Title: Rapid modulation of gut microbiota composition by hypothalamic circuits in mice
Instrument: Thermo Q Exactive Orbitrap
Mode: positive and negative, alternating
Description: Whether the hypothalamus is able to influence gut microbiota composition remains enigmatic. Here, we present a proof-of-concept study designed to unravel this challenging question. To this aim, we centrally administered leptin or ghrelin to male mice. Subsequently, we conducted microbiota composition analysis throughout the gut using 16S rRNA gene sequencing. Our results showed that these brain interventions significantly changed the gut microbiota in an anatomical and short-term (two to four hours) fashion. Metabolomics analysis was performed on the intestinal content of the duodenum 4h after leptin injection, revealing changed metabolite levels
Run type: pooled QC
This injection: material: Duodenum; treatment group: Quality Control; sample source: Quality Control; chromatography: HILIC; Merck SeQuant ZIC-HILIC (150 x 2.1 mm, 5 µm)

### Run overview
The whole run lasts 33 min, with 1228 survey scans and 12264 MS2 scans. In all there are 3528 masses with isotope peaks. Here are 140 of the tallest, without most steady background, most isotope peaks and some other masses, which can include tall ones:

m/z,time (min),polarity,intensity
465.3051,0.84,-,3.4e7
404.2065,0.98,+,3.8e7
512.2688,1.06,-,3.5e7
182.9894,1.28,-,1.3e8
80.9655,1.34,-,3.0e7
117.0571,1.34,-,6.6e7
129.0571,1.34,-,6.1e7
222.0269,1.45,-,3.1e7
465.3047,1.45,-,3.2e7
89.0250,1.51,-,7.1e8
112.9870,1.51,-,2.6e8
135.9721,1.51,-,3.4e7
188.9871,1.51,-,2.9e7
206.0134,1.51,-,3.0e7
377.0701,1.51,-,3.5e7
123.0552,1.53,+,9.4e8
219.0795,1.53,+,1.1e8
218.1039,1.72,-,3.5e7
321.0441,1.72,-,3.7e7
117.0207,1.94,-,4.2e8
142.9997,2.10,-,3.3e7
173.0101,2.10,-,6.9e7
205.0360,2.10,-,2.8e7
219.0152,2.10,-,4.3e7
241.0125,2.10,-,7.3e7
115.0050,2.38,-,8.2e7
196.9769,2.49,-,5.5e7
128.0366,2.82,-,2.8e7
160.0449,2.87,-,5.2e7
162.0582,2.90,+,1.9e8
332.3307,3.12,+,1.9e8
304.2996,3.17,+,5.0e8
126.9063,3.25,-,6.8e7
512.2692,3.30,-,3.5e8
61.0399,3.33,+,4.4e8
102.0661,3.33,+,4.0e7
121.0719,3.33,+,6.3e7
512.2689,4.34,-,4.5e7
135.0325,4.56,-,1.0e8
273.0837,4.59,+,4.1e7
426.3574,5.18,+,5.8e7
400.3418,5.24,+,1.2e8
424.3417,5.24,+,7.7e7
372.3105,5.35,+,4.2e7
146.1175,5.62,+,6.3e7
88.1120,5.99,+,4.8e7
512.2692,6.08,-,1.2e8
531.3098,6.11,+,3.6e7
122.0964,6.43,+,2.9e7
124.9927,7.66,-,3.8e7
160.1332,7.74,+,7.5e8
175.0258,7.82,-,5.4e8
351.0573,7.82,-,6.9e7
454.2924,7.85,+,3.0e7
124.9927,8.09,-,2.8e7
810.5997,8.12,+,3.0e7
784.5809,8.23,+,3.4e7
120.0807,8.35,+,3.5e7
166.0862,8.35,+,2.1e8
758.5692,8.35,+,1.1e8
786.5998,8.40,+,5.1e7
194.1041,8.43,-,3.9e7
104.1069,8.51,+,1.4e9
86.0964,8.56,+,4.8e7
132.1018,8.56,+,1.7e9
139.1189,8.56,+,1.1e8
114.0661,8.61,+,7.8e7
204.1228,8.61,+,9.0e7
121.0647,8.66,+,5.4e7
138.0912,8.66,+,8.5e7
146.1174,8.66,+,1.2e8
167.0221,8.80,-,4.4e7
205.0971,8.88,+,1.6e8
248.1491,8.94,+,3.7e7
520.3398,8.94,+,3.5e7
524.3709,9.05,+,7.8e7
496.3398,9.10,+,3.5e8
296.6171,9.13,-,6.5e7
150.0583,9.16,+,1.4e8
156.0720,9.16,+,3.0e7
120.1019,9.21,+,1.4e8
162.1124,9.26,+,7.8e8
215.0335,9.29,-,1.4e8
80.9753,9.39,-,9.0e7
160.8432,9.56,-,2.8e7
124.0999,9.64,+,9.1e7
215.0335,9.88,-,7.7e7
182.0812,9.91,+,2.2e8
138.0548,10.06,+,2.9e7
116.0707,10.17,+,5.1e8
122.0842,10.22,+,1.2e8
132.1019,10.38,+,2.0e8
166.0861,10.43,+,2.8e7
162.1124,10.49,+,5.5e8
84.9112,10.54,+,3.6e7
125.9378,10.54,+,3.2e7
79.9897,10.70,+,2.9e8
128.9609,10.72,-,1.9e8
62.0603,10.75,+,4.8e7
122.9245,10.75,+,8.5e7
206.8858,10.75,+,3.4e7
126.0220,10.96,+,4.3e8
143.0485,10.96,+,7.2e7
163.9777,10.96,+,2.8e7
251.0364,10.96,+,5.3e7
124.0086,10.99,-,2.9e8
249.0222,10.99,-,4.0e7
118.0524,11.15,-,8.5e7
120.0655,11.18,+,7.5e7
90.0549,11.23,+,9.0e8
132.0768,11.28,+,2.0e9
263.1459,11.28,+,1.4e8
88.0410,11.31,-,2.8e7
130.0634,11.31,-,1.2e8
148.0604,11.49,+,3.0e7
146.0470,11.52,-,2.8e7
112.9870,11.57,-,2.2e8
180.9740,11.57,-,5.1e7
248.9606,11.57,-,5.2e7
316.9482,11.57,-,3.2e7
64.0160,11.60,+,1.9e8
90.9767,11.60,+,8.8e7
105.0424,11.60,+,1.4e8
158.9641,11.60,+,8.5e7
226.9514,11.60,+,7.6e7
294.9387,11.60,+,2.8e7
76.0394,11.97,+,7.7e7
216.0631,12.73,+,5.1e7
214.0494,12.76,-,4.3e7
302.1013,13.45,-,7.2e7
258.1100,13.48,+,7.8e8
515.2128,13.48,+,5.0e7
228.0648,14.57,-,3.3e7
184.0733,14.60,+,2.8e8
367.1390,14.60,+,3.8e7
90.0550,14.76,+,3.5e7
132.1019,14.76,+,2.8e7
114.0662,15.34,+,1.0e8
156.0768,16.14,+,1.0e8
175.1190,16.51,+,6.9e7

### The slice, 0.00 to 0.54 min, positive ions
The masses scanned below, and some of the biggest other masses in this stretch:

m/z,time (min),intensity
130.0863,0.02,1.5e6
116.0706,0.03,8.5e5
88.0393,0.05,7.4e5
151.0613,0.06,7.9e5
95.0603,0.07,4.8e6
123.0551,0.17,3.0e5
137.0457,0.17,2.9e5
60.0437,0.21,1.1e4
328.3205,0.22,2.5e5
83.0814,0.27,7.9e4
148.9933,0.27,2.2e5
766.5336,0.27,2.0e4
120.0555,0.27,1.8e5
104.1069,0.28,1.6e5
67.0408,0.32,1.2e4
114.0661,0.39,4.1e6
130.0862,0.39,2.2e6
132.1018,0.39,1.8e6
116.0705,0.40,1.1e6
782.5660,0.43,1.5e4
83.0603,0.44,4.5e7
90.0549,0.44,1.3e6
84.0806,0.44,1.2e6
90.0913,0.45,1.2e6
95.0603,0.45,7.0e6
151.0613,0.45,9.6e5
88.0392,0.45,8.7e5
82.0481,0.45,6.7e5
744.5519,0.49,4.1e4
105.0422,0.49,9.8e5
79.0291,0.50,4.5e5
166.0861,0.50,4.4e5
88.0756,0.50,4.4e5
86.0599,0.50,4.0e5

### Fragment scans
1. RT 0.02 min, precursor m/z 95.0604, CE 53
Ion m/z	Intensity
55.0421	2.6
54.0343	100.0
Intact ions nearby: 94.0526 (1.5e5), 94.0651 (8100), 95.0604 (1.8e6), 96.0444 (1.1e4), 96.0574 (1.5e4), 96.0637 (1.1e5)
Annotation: Composition C5H7N2+; not identified further. Estimated probability 1.00.
Peak assignments: 54.0343 C3H4N+ (loss of C2H3N)

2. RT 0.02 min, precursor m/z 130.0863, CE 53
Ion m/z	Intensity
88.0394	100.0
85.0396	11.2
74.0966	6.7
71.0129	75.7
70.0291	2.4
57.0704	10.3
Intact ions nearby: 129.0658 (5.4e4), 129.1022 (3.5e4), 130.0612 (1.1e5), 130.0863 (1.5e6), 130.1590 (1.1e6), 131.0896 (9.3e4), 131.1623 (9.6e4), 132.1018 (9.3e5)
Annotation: Likely formula C6H11NO2 ([M+H]+, ion C6H12NO2+). Estimated probability 0.95.
Peak assignments: 57.0704 C4H9+ (loss of C2H3NO2); 71.0129 C3H3O2+ (loss of C3H9N); 74.0966 C4H12N+ (loss of C2O2); 88.0394 C3H6NO2+ (loss of C3H6)
Ranked candidates for C6H11NO2 [M+H]+: CC(C)NC(=O)C=CO (in silico) (0.09); 3-propoxyprop-2-enamide, CCCOC=CC(N)=O (0.03); 3-hydroxy-N-propylprop-2-enamide, CCCNC(=O)C=CO (0.03); something else (0.85)

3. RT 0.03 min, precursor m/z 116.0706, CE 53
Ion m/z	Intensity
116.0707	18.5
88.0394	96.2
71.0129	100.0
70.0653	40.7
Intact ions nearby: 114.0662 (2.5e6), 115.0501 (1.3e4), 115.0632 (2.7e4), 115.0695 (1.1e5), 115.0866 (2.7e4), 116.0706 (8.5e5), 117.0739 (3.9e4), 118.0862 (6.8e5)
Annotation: Likely formula C5H9NO2 ([M+H]+, ion C5H10NO2+). Estimated probability 0.97.
Peak assignments: 70.0653 C4H8N+ (loss of CH2O2); 71.0129 C3H3O2+ (loss of C2H7N); 88.0394 C3H6NO2+ (loss of C2H4); 116.0707 precursor

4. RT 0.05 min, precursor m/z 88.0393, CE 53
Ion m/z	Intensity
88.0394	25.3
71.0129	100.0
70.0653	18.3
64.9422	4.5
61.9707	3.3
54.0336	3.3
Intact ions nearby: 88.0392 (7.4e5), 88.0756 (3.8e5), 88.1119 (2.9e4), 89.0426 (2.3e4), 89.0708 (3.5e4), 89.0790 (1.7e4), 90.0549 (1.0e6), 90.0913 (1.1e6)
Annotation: Composition C3H6NO2+; not identified further. Estimated probability 1.00.
Peak assignments: 71.0129 C3H3O2+ (loss of NH3); 88.0394 precursor

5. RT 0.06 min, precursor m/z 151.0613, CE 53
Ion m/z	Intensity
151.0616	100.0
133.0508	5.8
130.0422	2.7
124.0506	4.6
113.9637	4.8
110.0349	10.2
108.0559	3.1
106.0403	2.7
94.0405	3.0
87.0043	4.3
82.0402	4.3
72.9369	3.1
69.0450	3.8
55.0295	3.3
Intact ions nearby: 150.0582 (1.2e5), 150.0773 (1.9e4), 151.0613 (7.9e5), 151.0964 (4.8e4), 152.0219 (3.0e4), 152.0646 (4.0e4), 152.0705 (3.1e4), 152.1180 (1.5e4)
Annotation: Composition C6H7N4O+; not identified further. Estimated probability 1.00.
Peak assignments: 55.0295 C2H3N2+ (loss of C4H4N2O); 69.0450 C3H5N2+ (loss of C3H2N2O); 82.0402 C3H4N3+ (loss of C3H3NO); 94.0405 C4H4N3+ (loss of C2H3NO); 106.0403 C5H4N3+ (loss of CH3NO); 108.0559 C5H6N3+ (loss of HNCO); 110.0349 C4H4N3O+ (loss of C2H3N); 124.0506 C5H6N3O+ (loss of HCN); 133.0508 C6H5N4+ (loss of H2O); 151.0616 precursor

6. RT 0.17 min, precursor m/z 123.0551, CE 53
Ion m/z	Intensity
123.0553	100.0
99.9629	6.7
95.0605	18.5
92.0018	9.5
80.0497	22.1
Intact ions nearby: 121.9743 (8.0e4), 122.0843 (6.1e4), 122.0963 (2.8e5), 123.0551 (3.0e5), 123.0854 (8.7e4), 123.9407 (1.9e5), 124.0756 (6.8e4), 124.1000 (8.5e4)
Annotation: Composition C6H7N2O+; not identified further. Estimated probability 0.98.
Peak assignments: 80.0497 C5H6N+ (loss of HNCO); 95.0605 C5H7N2+ (loss of CO); 123.0553 precursor

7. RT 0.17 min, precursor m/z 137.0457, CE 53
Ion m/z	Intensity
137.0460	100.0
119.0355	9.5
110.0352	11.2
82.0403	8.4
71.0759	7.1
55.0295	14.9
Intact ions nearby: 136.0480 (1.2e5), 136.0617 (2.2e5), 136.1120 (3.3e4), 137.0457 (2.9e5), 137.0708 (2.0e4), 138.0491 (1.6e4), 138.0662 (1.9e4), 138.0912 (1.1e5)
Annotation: Likely formula C5H4N4O ([M+H]+, ion C5H5N4O+). Estimated probability 0.92.
Peak assignments: 55.0295 C2H3N2+ (loss of C3H2N2O); 82.0403 C3H4N3+ (loss of C2HNO); 110.0352 C4H4N3O+ (loss of HCN); 119.0355 C5H3N4+ (loss of H2O); 137.0460 precursor

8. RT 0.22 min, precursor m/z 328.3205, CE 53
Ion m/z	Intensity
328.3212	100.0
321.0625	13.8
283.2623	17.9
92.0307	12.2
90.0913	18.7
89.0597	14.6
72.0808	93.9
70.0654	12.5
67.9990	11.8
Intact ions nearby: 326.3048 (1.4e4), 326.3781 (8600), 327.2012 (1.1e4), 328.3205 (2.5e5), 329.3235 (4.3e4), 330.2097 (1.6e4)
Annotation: Likely formula C20H41NO2 ([M+H]+, ion C20H42NO2+). Estimated probability 0.96.
Peak assignments: 70.0654 C4H8N+; 72.0808 C4H10N+; 90.0913 C4H12NO+; 328.3212 precursor
Ranked candidates for C20H41NO2 [M+H]+: 1-(dimethylamino)ethyl hexadecanoate, CCCCCCCCCCCCCCCC(=O)OC(C)N(C)C (0.25); 2-(dimethylamino)ethyl hexadecanoate, CCCCCCCCCCCCCCCC(=O)OCCN(C)C (0.17); something else (0.58)

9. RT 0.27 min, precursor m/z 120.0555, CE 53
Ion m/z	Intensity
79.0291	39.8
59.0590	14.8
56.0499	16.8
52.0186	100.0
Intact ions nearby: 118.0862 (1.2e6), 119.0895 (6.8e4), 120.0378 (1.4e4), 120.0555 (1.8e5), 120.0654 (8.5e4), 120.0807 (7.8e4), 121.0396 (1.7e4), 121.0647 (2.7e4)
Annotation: Composition C6H6N3+; not identified further. Estimated probability 0.99.
Peak assignments: 52.0186 C3H2N+ (loss of C3H4N2); 79.0291 C4H3N2+ (loss of C2H3N)

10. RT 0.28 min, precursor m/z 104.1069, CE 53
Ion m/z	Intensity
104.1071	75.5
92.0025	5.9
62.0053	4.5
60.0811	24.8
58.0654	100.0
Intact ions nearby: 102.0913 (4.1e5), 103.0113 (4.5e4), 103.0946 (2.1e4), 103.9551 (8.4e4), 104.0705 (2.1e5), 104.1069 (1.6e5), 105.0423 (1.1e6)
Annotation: Composition C5H14NO+; not identified further. Estimated probability 1.00.
Peak assignments: 58.0654 C3H8N+ (loss of C2H6O); 60.0811 C3H10N+ (loss of C2H4O); 104.1071 precursor

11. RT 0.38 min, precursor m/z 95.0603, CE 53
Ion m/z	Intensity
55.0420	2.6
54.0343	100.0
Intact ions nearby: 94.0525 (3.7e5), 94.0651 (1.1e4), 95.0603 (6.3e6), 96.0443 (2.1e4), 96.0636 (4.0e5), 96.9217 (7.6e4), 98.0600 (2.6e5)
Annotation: Composition C5H7N2+; not identified further. Estimated probability 1.00.
Peak assignments: 54.0343 C3H4N+ (loss of C2H3N)

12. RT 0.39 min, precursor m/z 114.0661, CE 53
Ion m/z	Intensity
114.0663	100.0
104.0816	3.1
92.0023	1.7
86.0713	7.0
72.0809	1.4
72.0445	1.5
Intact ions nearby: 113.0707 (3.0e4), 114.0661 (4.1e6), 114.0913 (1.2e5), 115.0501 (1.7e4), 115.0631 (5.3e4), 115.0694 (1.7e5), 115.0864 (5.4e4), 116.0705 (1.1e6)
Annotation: Composition C4H8N3O+; not identified further. Estimated probability 1.00.
Peak assignments: 72.0445 C3H6NO+ (loss of CH2N2); 86.0713 C3H8N3+ (loss of CO); 114.0663 precursor
Ranked candidates: Creatinine, Cn1cc(O)nc1N as [M+H]+ (0.14); Creatine, CN(CC(=O)O)C(=N)N as [M+H-H2O]+ (0.12); something else (0.74)

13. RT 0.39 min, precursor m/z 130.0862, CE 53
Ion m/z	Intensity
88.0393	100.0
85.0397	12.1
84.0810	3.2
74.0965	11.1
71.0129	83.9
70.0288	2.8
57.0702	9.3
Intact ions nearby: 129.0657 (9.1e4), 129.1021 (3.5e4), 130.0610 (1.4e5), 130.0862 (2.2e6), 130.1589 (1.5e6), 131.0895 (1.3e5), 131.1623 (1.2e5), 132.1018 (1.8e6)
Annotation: Likely formula C6H11NO2 ([M+H]+, ion C6H12NO2+). Estimated probability 0.95.
Peak assignments: 57.0702 C4H9+ (loss of C2H3NO2); 71.0129 C3H3O2+ (loss of C3H9N); 74.0965 C4H12N+ (loss of C2O2); 88.0393 C3H6NO2+ (loss of C3H6)
Ranked candidates for C6H11NO2 [M+H]+: CC(C)NC(=O)C=CO (in silico) (0.09); 3-propoxyprop-2-enamide, CCCOC=CC(N)=O (0.03); 3-hydroxy-N-propylprop-2-enamide, CCCNC(=O)C=CO (0.03); something else (0.85)

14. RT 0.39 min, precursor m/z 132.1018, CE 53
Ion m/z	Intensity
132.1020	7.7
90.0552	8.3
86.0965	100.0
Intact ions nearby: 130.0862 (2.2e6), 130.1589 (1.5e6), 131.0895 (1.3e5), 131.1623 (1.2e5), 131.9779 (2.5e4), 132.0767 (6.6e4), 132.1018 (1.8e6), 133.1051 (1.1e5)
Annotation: Likely formula C6H13NO2 ([M+H]+, ion C6H14NO2+). Estimated probability 0.99.
Peak assignments: 86.0965 C5H12N+ (loss of CH2O2); 90.0552 C3H8NO2+ (loss of C3H6); 132.1020 precursor
Ranked candidates for C6H13NO2 [M+H]+: Leucine, CC(C)CC(N)C(=O)O (0.25); 2-(propylamino)propanoic acid, CCCNC(C)C(=O)O (0.04); 2-(propan-2-ylamino)propanoic acid, CC(C)NC(C)C(=O)O (0.04); something else (0.67)

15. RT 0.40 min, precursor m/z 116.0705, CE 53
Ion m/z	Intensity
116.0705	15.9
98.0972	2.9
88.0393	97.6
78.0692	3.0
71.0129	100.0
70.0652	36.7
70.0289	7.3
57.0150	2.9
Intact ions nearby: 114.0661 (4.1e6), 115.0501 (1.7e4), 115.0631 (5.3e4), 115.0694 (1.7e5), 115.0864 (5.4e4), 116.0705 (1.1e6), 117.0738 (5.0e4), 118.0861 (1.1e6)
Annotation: Likely formula C5H9NO2 ([M+H]+, ion C5H10NO2+). Estimated probability 0.97.
Peak assignments: 70.0289 C3H4NO+ (loss of C2H6O); 70.0652 C4H8N+ (loss of CH2O2); 71.0129 C3H3O2+ (loss of C2H7N); 88.0393 C3H6NO2+ (loss of C2H4); 116.0705 precursor

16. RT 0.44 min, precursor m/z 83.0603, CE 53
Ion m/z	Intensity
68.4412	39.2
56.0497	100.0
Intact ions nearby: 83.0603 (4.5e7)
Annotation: [M+H]+ of C4H6N2; best candidate, uncertain: Fomepizole, Cc1cn[nH]c1. A better scan would help confirm this. Estimated probability 0.60.
Peak assignments: 56.0497 C3H6N+ (loss of HCN)
Ranked candidates for C4H6N2 [M+H]+: Fomepizole, Cc1cn[nH]c1 (0.60); 4-methylimidazole, Cc1cnc[nH]1 (0.08); something else (0.32)

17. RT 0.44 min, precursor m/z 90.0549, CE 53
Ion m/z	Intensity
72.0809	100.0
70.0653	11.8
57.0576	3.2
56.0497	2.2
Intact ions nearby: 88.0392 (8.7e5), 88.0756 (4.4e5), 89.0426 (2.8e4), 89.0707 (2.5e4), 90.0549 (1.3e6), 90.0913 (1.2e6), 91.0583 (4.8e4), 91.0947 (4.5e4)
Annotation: Composition C3H8NO2+; not identified further. Some main peaks are unassigned, so the spectrum may be mixed.

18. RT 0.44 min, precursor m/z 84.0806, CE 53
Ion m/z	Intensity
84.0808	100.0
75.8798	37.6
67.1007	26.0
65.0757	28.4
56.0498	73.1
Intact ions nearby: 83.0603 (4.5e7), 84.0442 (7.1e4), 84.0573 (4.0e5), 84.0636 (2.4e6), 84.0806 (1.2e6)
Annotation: Likely formula C5H9N ([M+H]+, ion C5H10N+). The spectrum may be mixed.

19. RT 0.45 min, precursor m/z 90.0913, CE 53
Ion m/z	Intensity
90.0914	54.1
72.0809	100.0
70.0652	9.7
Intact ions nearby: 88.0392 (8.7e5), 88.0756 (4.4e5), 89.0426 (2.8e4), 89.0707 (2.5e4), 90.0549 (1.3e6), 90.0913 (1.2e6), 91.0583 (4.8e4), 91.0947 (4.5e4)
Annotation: [M+H]+ of C4H11NO, probably Dimethylethanolamine, CN(C)CCO. Estimated probability 0.77. Likely class: Organonitrogen compounds. The spectrum may be mixed.
Peak assignments: 72.0809 C4H10N+ (loss of H2O); 90.0914 precursor
Ranked candidates for C4H11NO [M+H]+: Dimethylethanolamine, CN(C)CCO (0.77); something else (0.23)

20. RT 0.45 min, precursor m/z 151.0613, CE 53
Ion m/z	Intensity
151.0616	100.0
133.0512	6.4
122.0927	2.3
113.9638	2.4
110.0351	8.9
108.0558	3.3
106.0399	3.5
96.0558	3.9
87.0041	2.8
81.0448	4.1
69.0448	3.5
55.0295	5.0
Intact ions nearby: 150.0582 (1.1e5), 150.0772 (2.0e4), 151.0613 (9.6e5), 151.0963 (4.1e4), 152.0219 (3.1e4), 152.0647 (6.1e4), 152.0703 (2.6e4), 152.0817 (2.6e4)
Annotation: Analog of Hypoxanthine (O=c1[nH]cnc2[nH]cnc12); mass difference +14.0157, +CH2. Formula C6H6N4O, [M+H]+. Treat the relationship as a lead only.
Peak assignments: 55.0295 C2H3N2+ (loss of C4H4N2O); 69.0448 C3H5N2+ (loss of C3H2N2O); 81.0448 C4H5N2+ (loss of C2H2N2O); 96.0558 C4H6N3+ (loss of C2HNO); 106.0399 C5H4N3+ (loss of CH3NO); 108.0558 C5H6N3+ (loss of HNCO); 110.0351 C4H4N3O+ (loss of C2H3N); 133.0512 C6H5N4+ (loss of H2O); 151.0616 precursor

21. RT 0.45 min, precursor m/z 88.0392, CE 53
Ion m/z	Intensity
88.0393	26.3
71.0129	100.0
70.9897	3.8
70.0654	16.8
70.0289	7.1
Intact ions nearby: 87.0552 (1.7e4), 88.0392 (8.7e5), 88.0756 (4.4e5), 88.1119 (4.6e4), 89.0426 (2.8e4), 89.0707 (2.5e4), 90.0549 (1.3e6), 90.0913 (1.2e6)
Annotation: Composition C3H6NO2+; not identified further. Estimated probability 1.00.
Peak assignments: 70.0289 C3H4NO+ (loss of H2O); 71.0129 C3H3O2+ (loss of NH3); 88.0393 precursor

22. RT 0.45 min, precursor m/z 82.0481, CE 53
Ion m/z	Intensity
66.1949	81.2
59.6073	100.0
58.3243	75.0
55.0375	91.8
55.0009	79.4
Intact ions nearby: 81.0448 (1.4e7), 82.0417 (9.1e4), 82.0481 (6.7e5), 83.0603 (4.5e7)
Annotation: Composition C4H5N2+; not identified further. What was isolated is the M+1 isotope of that ion.

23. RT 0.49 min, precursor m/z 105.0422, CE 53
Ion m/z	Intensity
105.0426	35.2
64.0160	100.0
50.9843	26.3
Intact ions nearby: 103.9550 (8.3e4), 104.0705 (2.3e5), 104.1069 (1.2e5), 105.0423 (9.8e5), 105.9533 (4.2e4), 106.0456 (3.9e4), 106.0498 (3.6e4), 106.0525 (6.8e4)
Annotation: Composition C4H6N2Na+; not identified further. This ion alone may not settle the call. Estimated probability 0.98.
Peak assignments: 64.0160 C2H3NNa+ (loss of C2H3N); 105.0426 precursor

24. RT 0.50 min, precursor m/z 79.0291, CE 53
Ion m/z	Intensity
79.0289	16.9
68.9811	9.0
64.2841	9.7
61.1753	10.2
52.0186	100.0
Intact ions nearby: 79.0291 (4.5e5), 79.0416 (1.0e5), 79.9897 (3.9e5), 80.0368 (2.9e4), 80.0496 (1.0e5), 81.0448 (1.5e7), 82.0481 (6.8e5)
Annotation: Likely formula C4H2N2 ([M+H]+, ion C4H3N2+). A better scan would help confirm this. Estimated probability 0.89.
Peak assignments: 52.0186 C3H2N+ (loss of HCN); 79.0289 precursor

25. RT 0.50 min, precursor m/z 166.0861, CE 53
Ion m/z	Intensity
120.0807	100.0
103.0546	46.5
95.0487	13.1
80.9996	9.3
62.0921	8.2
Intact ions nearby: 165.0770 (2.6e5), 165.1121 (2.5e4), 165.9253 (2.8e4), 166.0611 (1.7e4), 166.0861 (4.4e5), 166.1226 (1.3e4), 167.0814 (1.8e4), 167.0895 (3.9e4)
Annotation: C9H11NO2, seen as [M+H]+; assigned to Phenylalanine, NC(Cc1ccccc1)C(=O)O. Estimated probability 0.93. Likely class: Carboxylic acids and derivatives.
Peak assignments: 95.0487 C6H7O+ (loss of C3H5NO); 103.0546 C8H7+ (loss of CH5NO2); 120.0807 C8H10N+ phenylalanine immonium
Ranked candidates for C9H11NO2 [M+H]+: Phenylalanine, NC(Cc1ccccc1)C(=O)O (0.93); something else (0.07)

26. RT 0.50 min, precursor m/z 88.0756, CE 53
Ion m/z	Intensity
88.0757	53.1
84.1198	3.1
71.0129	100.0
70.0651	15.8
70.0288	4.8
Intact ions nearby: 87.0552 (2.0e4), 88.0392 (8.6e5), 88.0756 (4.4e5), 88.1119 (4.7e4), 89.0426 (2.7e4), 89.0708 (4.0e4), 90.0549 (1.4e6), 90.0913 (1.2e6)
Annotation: Composition C4H10NO+; not identified further. A better scan would help confirm this. Some main peaks are unassigned, so the spectrum may be mixed. The spectrum may be mixed.

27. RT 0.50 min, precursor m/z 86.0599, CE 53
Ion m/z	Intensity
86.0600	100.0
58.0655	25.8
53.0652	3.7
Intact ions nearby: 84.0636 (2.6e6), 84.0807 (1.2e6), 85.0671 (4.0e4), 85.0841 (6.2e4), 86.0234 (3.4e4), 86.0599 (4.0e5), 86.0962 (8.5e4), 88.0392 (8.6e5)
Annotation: Likely formula C4H7NO ([M+H]+, ion C4H8NO+). Estimated probability 0.78.
Peak assignments: 58.0655 C3H8N+ (loss of CO); 86.0600 precursor

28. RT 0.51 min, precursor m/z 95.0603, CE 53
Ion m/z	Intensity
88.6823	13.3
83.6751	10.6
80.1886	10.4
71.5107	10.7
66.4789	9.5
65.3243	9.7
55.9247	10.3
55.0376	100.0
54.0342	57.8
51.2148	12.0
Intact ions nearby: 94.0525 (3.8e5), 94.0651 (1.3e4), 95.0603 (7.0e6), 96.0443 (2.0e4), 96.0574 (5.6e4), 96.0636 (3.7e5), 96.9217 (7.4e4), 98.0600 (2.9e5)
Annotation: Best ion formula, uncertain: C5H7N2+. Some main peaks are unassigned, so the spectrum may be mixed.

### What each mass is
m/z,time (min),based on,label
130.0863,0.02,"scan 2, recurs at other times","probably C6H11NO2 [M+H]+ (perhaps background, or a peak's tail)"
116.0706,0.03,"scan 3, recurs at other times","probably C5H9NO2 [M+H]+ (perhaps background, or a peak's tail)"
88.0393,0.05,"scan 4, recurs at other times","C3H6NO2+ (perhaps background, or a peak's tail)"
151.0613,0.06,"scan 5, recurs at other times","C6H7N4O+ (perhaps background, or a peak's tail)"
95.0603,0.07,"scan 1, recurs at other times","C5H7N2+ (perhaps background, or a peak's tail)"
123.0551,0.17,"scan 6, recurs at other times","C6H7N2O+ (perhaps background, or a peak's tail)"
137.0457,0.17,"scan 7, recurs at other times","probably C5H4N4O [M+H]+ (perhaps background, or a peak's tail)"
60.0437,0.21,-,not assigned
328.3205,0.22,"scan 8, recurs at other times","probably C20H41NO2 [M+H]+ (perhaps background, or a peak's tail)"
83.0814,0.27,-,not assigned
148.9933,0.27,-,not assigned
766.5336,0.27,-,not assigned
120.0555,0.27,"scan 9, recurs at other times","C6H6N3+ (perhaps background, or a peak's tail)"
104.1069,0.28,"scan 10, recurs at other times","C5H14NO+ (perhaps background, or a peak's tail)"
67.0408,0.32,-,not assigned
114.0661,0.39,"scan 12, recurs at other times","C4H8N3O+ (perhaps background, or a peak's tail)"
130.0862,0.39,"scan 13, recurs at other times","probably C6H11NO2 [M+H]+ (perhaps background, or a peak's tail)"
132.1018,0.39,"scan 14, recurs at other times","probably C6H13NO2 [M+H]+ (perhaps background, or a peak's tail)"
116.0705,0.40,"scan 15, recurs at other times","probably C5H9NO2 [M+H]+ (perhaps background, or a peak's tail)"
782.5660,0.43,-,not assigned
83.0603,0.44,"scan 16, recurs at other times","tentatively Fomepizole, C4H6N2 [M+H]+ (perhaps background, or a peak's tail)"
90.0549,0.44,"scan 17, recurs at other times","probably C3H8NO2+ (the spectrum may be mixed) (perhaps background, or a peak's tail)"
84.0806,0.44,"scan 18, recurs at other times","probably C5H9N [M+H]+ (the spectrum may be mixed) (perhaps background, or a peak's tail)"
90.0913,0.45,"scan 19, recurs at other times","likely Dimethylethanolamine, C4H11NO [M+H]+ (the spectrum may be mixed) (perhaps background, or a peak's tail)"
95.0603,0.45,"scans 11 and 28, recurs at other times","C5H7N2+ (perhaps background, or a peak's tail)"
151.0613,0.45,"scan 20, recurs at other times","probably C6H6N4O [M+H]+ (perhaps background, or a peak's tail)"
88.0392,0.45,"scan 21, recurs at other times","C3H6NO2+ (perhaps background, or a peak's tail)"
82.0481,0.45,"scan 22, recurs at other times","perhaps an isotope peak of C4H5N2+ (perhaps background, or a peak's tail)"
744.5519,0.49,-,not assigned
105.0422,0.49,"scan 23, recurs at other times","probably C4H6N2Na+ (perhaps background, or a peak's tail)"
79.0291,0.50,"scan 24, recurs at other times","probably C4H2N2 [M+H]+ (perhaps background, or a peak's tail)"
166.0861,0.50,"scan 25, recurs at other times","Phenylalanine, C9H11NO2 [M+H]+ (perhaps background, or a peak's tail)"
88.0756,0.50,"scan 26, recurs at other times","probably C4H10NO+ (the spectrum may be mixed) (perhaps background, or a peak's tail)"
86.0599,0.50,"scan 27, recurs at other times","probably C4H7NO [M+H]+ (perhaps background, or a peak's tail)"